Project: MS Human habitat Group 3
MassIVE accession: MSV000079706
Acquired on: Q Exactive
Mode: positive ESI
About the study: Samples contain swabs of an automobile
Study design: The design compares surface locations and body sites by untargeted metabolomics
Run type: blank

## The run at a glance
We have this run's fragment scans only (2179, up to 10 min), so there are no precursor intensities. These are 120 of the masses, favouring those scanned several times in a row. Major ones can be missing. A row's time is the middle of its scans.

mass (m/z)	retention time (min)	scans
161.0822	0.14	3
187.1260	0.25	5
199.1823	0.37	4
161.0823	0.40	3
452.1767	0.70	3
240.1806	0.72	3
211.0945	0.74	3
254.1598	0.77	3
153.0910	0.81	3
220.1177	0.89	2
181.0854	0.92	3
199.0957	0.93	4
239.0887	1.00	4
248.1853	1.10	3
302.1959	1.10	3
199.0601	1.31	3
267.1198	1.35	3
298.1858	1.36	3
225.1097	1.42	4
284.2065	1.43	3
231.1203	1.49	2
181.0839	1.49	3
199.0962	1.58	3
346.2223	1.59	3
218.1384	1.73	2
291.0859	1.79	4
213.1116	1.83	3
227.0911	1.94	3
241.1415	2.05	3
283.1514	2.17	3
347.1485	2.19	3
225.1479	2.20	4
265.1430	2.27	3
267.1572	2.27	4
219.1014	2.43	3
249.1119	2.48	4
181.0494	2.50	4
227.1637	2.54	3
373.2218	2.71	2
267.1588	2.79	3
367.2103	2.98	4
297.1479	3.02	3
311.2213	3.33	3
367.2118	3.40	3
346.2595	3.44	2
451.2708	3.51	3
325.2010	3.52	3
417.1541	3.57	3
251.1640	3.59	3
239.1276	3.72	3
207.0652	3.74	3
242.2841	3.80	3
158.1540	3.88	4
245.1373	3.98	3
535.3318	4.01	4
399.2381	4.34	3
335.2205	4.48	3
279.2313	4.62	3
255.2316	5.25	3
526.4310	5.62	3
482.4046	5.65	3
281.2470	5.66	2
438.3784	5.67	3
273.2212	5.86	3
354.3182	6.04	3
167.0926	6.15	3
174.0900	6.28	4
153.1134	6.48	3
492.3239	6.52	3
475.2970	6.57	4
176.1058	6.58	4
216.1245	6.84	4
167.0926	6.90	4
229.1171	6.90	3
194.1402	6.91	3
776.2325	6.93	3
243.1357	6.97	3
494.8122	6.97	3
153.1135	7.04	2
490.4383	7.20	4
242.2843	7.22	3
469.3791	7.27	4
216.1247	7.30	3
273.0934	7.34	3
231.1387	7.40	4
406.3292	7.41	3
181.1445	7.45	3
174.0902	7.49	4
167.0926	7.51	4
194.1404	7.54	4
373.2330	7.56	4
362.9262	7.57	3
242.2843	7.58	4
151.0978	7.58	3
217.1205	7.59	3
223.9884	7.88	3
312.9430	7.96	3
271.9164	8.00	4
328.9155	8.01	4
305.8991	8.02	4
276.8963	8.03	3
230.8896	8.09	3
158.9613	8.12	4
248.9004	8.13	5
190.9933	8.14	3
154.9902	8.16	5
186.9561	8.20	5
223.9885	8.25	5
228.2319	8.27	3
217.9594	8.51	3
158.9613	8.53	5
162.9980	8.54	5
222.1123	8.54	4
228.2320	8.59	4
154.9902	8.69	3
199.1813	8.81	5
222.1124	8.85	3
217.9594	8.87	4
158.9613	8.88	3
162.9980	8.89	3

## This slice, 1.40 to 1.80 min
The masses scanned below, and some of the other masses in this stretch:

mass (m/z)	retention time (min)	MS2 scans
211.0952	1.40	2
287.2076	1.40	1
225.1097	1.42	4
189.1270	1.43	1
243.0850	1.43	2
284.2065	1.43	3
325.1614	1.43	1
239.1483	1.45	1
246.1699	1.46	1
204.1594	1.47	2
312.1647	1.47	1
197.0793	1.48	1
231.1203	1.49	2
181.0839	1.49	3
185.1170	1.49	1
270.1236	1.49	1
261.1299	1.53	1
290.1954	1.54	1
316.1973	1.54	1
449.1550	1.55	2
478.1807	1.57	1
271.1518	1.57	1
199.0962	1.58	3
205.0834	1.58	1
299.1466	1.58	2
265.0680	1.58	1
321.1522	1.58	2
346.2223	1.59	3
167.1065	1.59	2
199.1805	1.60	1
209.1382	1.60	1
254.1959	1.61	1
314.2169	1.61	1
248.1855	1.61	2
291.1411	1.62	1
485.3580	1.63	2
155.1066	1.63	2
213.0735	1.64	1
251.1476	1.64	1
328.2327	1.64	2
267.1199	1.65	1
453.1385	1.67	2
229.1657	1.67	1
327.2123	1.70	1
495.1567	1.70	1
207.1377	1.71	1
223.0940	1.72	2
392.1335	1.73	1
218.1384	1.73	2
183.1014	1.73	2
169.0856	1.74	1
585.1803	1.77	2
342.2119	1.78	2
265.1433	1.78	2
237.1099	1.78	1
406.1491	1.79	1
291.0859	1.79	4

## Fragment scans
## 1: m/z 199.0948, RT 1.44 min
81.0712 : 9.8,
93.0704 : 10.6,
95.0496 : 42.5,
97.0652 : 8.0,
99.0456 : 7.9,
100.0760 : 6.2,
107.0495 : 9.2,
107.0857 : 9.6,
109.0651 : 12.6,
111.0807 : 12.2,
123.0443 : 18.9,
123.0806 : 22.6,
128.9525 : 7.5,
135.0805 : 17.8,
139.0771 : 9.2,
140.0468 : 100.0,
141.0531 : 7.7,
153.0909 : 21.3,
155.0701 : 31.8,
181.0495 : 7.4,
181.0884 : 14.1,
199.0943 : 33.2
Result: Neutral losses: CH2O2 to 153.0909. Low-mass fragments fit 135.0805 C9H11O+, 123.0443 C7H7O2+, 111.0807 C7H11O+, 109.0651 C7H9O+, 107.0857 C8H11+. No confident formula. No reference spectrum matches.

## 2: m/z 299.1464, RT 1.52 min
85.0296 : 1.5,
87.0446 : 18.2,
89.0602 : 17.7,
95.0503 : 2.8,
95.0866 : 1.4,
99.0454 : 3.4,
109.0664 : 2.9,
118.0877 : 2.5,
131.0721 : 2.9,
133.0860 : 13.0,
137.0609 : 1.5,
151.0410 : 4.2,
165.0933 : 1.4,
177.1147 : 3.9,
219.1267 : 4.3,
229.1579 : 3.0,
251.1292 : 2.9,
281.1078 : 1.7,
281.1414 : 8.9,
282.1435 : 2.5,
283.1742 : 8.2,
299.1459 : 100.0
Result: Low-mass fragments fit 133.0860 C6H13O3+, 89.0602 C4H9O2+, 87.0446 C4H7O2+. Commonly read as 133.0860 (polyethylene glycol unit), 89.0602 (polyethylene glycol unit), though other structures fit. No confident formula. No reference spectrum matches.

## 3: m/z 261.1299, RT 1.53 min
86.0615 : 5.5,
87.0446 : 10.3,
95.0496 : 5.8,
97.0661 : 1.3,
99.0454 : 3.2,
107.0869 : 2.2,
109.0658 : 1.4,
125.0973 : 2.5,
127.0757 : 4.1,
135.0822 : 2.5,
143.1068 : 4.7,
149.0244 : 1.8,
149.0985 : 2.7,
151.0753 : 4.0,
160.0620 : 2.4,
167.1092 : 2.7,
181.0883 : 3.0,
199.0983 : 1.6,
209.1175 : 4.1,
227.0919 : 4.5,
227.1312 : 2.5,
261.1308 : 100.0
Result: Ion formula probably C10H22NaO6+. This ion alone may not settle the call.

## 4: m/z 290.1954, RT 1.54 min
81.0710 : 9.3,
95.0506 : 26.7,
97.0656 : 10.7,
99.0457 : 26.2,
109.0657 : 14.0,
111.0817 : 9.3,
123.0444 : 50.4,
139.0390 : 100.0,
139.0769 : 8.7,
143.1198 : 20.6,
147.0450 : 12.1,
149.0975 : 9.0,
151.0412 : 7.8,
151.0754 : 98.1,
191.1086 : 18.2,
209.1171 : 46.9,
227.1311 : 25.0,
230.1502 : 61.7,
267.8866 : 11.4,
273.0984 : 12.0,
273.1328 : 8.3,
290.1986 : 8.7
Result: Ion formula probably C14H28NO5+. (p = 0.56).
Peaks:
m/z 97.0656 C6H9O+
m/z 109.0657 C7H9O+
m/z 123.0444 C7H7O2+
m/z 139.0390 C7H7O3+
m/z 147.0450 C9H7O2+
m/z 151.0754 C9H11O2+
m/z 209.1171 C12H17O3+
m/z 290.1986 C14H28NO5+ (precursor)

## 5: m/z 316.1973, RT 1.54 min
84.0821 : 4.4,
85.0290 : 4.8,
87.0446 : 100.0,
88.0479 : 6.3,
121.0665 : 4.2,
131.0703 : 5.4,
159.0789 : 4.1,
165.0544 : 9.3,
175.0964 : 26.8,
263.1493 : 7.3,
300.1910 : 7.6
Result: Low-mass fragments fit 87.0446 C4H7O2+. No confident formula. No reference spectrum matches.

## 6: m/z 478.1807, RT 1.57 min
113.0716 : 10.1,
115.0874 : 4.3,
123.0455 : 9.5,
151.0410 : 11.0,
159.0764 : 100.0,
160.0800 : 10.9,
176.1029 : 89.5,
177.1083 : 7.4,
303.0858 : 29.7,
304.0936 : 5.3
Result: Low-mass fragments fit 159.0764 C6H11N2O3+, 113.0716 C5H9N2O+. No confident formula. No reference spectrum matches.

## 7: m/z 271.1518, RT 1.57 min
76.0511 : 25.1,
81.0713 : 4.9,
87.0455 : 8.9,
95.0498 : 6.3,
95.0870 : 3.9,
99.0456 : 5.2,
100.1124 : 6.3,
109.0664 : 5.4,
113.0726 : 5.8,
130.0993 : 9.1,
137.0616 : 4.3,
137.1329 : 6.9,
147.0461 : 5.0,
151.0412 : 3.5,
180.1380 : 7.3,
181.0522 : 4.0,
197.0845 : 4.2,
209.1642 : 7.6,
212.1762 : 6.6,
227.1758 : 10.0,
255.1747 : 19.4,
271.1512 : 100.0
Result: Low-mass fragments fit 100.1124 C6H14N+. No confident formula. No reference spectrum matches.

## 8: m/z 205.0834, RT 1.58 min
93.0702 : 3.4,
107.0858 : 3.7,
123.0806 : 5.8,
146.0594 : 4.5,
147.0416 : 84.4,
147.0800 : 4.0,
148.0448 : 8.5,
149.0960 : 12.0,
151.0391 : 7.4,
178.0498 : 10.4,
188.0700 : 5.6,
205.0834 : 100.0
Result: Ion formula probably C10H14NaO3+. (p = 0.87).
Peaks:
m/z 93.0702 C7H9+
m/z 107.0858 C8H11+
m/z 147.0416 C7H8NaO2+
m/z 147.0800 C10H11O+
m/z 205.0834 C10H14NaO3+ (precursor)

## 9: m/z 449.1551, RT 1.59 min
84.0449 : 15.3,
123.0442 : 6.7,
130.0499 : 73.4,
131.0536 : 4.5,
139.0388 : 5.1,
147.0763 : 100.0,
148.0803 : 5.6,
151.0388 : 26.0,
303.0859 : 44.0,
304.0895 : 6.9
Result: Ion C21H25N2O9+, likely [M+H]+ of C21H24N2O9; structure open. (p = 0.88).
Peaks:
m/z 84.0449 C4H6NO+
m/z 123.0442 C7H7O2+
m/z 130.0499 C5H8NO3+
m/z 139.0388 C7H7O3+
m/z 147.0763 C5H11N2O3+
m/z 151.0388 C8H7O3+
m/z 303.0859 C16H15O6+
Possible structures for C21H24N2O9 [M+H]+ (probability):
15% NC(=O)CCC(NCc1c(O)cc(O)c2c1OC(c1ccc(O)c(O)c1)C(O)C2)C(=O)O (in silico)
85% other

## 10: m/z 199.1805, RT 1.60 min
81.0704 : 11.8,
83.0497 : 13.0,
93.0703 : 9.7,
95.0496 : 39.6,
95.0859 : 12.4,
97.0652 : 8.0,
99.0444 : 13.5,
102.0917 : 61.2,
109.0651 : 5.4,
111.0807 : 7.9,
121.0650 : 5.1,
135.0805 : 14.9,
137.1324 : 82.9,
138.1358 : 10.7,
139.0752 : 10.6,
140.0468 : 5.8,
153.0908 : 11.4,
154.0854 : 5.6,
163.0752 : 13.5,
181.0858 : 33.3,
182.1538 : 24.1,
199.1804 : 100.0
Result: Ion C11H23N2O+, likely [M+NH4]+ of C11H19NO; structure open. (p = 0.82).
Peaks:
m/z 81.0704 C6H9+
m/z 83.0497 C5H7O+
m/z 93.0703 C7H9+
m/z 95.0496 C6H7O+
m/z 95.0859 C7H11+
m/z 97.0652 C6H9O+
m/z 102.0917 C5H12NO+
m/z 109.0651 C7H9O+
m/z 111.0807 C7H11O+
m/z 137.1324 C10H17+
m/z 182.1538 C11H20NO+
m/z 199.1804 C11H23N2O+ (precursor)

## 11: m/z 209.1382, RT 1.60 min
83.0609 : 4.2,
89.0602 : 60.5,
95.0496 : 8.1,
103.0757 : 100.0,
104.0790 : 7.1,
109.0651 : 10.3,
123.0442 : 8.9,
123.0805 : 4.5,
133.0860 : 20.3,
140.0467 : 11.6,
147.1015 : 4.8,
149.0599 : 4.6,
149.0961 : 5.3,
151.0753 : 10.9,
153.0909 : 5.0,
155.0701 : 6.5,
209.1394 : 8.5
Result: [M+H]+ of C9H20O5, probably COCCOCCOCCOCCO. (p = 0.78). Likely class: Organooxygen compounds.
Peaks:
m/z 89.0602 C4H9O2+
m/z 95.0496 C6H7O+
m/z 103.0757 C5H11O2+ from *CCOCCOC
m/z 109.0651 C7H9O+
m/z 133.0860 C6H13O3+
m/z 147.1015 C7H15O3+ from *CCOCCOCCOC
m/z 209.1394 C9H21O5+ (precursor)
Possible structures for C9H20O5 [M+H]+ (probability):
78% COCCOCCOCCOCCO
22% other

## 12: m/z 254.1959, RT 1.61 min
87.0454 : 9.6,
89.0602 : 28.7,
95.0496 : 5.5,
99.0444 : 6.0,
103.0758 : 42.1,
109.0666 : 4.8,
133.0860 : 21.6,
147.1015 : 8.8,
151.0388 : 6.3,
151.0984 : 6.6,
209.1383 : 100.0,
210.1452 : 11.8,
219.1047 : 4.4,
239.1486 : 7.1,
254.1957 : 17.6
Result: Ion C11H28NO5+, likely [M+NH4]+ of C11H24O5; structure open. (p = 0.76).
Peaks:
m/z 89.0602 C4H9O2+
m/z 95.0496 C6H7O+
m/z 99.0444 C5H7O2+
m/z 103.0758 C5H11O2+
m/z 133.0860 C6H13O3+
m/z 209.1383 C9H21O5+
m/z 254.1957 C11H28NO5+ (precursor)

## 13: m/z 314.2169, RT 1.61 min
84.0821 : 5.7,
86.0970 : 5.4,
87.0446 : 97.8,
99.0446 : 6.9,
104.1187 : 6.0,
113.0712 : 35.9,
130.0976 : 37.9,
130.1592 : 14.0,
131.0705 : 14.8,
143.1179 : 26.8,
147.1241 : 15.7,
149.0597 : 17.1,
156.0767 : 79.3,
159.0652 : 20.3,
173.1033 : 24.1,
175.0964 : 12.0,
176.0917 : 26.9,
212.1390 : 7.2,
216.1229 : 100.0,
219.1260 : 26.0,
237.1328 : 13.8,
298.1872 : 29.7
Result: Ion formula probably C13H32NO7+. This spectrum alone may not be enough to confirm it. (p = 0.68).
Peaks:
m/z 87.0446 C4H7O2+
m/z 99.0446 C5H7O2+
m/z 131.0705 C6H11O3+
m/z 149.0597 C9H9O2+
m/z 159.0652 C7H11O4+
m/z 216.1229 C10H18NO4+
m/z 237.1328 C10H21O6+
m/z 298.1872 C12H28NO7+

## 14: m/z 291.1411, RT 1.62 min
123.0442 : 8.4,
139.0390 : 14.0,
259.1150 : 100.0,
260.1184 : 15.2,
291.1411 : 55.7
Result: Ion formula probably C11H24NaO7+. This ion alone may not settle the call. (p = 0.59).
Peaks:
m/z 123.0442 C7H7O2+
m/z 139.0390 C7H7O3+
m/z 259.1150 C10H20NaO6+
m/z 291.1411 C11H24NaO7+ (precursor)

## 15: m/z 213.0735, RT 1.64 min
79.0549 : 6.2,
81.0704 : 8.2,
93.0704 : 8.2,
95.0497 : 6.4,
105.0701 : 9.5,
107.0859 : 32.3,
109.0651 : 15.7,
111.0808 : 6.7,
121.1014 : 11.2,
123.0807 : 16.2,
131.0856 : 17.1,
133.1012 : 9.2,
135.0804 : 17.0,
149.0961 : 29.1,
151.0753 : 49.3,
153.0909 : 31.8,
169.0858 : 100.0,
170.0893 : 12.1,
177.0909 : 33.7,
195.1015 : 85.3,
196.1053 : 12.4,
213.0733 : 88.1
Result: Ion formula probably C8H14NaO5+. This ion alone may not settle the call. Some main peaks are unassigned, so the spectrum may be mixed.

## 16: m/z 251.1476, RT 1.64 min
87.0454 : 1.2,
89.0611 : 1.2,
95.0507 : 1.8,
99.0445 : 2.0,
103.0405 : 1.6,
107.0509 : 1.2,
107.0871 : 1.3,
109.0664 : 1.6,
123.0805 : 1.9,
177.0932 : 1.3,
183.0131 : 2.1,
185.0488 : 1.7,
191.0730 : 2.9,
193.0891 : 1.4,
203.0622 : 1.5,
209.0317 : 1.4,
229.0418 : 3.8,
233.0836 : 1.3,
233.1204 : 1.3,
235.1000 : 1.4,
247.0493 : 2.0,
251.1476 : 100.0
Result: Composition C10H20N4NaO2+; not identified further. This ion alone may not settle the call.

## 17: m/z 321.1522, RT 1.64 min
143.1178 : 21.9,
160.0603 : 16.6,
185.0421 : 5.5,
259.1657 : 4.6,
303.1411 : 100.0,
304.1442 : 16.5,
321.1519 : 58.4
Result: Low-mass fragments fit 143.1178 C7H15N2O+. Tentative formulas, best first: C10H21N6O6+ 0.31. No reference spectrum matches.

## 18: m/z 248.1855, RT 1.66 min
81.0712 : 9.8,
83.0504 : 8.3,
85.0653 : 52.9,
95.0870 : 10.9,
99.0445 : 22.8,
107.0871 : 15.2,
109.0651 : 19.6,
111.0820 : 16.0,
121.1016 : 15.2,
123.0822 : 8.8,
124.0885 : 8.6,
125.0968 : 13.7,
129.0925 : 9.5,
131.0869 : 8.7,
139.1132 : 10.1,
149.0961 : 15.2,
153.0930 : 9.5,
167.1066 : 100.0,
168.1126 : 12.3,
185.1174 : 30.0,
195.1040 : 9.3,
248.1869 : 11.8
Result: Ion C12H26NO4+, likely [M+NH4]+ of C12H22O4; structure open. (p = 0.84).
Peaks:
m/z 85.0653 C5H9O+
m/z 99.0445 C5H7O2+
m/z 109.0651 C7H9O+
m/z 121.1016 C9H13+
m/z 149.0961 C10H13O+
m/z 167.1066 C10H15O2+
m/z 185.1174 C10H17O3+
m/z 248.1869 C12H26NO4+ (precursor)

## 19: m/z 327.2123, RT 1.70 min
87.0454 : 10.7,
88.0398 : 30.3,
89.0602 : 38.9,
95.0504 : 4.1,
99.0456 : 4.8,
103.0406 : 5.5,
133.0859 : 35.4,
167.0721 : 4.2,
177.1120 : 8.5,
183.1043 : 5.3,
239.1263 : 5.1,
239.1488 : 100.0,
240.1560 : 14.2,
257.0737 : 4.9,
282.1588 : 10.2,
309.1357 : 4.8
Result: Low-mass fragments fit 133.0859 C6H13O3+, 89.0602 C4H9O2+, 88.0398 C3H6NO2+. Commonly read as 133.0859 (polyethylene glycol unit), 89.0602 (polyethylene glycol unit), though other structures fit. Tentative formulas, best first: C13H31N2O7+ 0.11. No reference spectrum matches.

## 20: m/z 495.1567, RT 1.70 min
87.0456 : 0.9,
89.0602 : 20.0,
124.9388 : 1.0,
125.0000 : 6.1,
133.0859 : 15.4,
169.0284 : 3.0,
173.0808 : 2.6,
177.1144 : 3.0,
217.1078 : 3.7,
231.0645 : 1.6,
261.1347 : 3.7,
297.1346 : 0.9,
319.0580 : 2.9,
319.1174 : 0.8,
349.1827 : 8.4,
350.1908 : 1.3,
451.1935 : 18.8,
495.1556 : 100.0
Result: Low-mass fragments fit 133.0859 C6H13O3+, 89.0602 C4H9O2+. Commonly read as 133.0859 (polyethylene glycol unit), 89.0602 (polyethylene glycol unit), though other structures fit. No confident formula. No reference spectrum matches.

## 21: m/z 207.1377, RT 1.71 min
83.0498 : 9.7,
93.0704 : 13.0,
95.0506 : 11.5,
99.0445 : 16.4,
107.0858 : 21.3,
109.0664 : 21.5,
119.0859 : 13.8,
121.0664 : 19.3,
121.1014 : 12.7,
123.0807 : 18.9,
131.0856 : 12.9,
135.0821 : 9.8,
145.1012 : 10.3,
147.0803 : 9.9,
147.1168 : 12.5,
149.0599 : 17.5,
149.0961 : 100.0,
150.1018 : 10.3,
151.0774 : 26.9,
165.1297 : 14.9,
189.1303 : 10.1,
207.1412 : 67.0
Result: Neutral losses: C2H4O2 to 147.1168. Tentative formulas, best first: C13H19O2+ 0.75. Assuming C13H19O2+: assigned ions: 149.0961 C10H13O+, 149.0599 C9H9O2+, 147.1168 C11H15+, 147.0803 C10H11O+, 145.1012 C11H13+, 131.0856 C10H11+, 121.1014 C9H13+, 119.0859 C9H11+, 107.0858 C8H11+, 99.0445 C5H7O2+, 93.0704 C7H9+, 83.0498 C5H7O+. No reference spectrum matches.

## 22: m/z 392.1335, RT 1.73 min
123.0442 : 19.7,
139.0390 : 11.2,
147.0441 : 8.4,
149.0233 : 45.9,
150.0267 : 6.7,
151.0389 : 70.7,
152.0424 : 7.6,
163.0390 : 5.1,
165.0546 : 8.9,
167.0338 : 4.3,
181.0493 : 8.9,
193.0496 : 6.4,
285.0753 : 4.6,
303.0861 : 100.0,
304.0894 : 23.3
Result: Ion C19H22NO8+, likely [M+NH4]+ of C19H18O8; structure open. (p = 0.89).
Peaks:
m/z 123.0442 C7H7O2+
m/z 139.0390 C7H7O3+
m/z 147.0441 C9H7O2+
m/z 149.0233 C8H5O3+
m/z 151.0389 C8H7O3+
m/z 163.0390 C9H7O3+
m/z 165.0546 C9H9O3+
m/z 167.0338 C8H7O4+
m/z 181.0493 C9H9O4+
m/z 193.0496 C10H9O4+
m/z 285.0753 C16H13O5+
m/z 303.0861 C16H15O6+

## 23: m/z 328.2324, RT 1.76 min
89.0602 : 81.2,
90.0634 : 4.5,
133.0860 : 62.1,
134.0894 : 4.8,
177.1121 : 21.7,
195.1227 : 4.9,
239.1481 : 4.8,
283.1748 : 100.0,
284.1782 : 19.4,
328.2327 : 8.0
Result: [M+NH4]+ of C14H30O7; best candidate, uncertain: CCOCCOCCOCCOCCOCCOCCO. (p = 0.62). Likely class: Organooxygen compounds.
Peaks:
m/z 89.0602 C4H9O2+
m/z 133.0860 C6H13O3+
m/z 177.1121 C8H17O4+
m/z 195.1227 C8H19O5+
m/z 283.1748 C12H27O7+
m/z 328.2327 C14H34NO7+ (precursor)
Possible structures for C14H30O7 [M+NH4]+ (probability):
62% CCOCCOCCOCCOCCOCCOCCO
38% other

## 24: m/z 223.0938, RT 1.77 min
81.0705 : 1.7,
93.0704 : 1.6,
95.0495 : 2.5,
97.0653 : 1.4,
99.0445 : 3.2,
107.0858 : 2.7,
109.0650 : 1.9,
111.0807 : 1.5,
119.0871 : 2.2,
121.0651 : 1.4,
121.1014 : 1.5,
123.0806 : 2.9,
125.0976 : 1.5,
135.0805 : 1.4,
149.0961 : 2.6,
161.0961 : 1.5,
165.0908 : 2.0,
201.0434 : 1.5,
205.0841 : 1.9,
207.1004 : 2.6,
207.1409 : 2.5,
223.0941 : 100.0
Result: Ion C10H16NaO4+, likely [M+Na]+ of C10H16O4; structure open. (p = 0.86).
Peaks:
m/z 81.0705 C6H9+
m/z 93.0704 C7H9+
m/z 95.0495 C6H7O+
m/z 97.0653 C6H9O+
m/z 99.0445 C5H7O2+
m/z 107.0858 C8H11+
m/z 109.0650 C7H9O+
m/z 111.0807 C7H11O+
m/z 121.0651 C8H9O+
m/z 121.1014 C9H13+
m/z 135.0805 C9H11O+
m/z 149.0961 C10H13O+
m/z 165.0908 C10H13O2+
m/z 205.0841 C10H14NaO3+
m/z 223.0941 C10H16NaO4+ (precursor)

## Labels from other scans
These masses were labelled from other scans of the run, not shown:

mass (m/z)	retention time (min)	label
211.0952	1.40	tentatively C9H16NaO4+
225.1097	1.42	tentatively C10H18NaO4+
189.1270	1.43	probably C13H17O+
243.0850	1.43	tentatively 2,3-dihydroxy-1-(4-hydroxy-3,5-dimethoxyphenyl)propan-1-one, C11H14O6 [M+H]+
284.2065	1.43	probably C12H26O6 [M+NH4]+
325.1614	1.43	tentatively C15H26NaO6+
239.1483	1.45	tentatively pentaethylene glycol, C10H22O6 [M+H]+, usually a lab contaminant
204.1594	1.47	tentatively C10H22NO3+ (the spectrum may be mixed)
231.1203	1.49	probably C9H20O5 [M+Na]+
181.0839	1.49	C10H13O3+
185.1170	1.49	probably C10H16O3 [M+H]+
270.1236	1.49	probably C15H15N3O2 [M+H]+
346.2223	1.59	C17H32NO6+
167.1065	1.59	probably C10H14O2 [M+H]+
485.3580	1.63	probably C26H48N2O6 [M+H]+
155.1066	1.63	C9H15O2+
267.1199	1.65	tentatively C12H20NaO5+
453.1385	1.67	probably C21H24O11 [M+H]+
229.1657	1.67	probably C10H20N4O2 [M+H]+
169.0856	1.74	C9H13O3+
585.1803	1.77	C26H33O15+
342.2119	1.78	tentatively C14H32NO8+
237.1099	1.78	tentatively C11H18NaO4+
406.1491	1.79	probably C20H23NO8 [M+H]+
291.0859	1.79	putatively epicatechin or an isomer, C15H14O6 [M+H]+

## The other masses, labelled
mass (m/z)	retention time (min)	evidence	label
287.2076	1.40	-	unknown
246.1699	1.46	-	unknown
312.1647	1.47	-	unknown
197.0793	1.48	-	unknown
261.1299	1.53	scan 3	tentatively C10H22NaO6+
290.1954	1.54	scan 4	tentatively C14H28NO5+
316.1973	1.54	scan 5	unknown
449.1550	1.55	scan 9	probably C21H24N2O9 [M+H]+
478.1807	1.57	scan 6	unknown
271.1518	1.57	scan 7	unknown
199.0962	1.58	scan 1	unknown
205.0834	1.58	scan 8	tentatively C10H14NaO3+
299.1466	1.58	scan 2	unknown
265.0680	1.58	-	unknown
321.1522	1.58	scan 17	unknown
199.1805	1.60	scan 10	probably C11H19NO [M+NH4]+
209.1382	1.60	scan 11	likely COCCOCCOCCOCCO, C9H20O5 [M+H]+, usually a lab contaminant
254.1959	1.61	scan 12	probably C11H24O5 [M+NH4]+
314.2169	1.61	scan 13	tentatively C13H32NO7+, in a PEG-type series, so probably a contaminant
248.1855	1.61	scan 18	probably C12H22O4 [M+NH4]+
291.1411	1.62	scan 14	tentatively C11H24NaO7+
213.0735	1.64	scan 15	tentatively C8H14NaO5+ (the spectrum may be mixed)
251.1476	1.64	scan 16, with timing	probably [M+Na]+ of the molecule that gives 229.1657 (C10H20N4O2)
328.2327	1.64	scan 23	tentatively CCOCCOCCOCCOCCOCCOCCO, C14H30O7 [M+NH4]+, usually a lab contaminant
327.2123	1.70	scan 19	unknown
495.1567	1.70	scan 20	unknown
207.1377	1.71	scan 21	unknown
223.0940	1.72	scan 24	probably C10H16O4 [M+Na]+
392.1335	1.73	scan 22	probably C19H18O8 [M+NH4]+
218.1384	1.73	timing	probably [M+NH4]+ of the molecule that gives 223.0940 (C10H16O4)
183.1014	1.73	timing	probably [M+H-H2O]+ of the molecule that gives 223.0940 (C10H16O4)
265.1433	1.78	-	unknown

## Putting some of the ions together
- At 1.67 min, 2 masses probably come from one molecule, C10H20N4O2: 229.1657 [M+H]+ and 251.1476 [M+Na]+.
- At 1.72 min, 3 masses probably come from one molecule, C10H16O4: 223.0940 [M+Na]+, 218.1384 [M+NH4]+ and 183.1014 [M+H-H2O]+.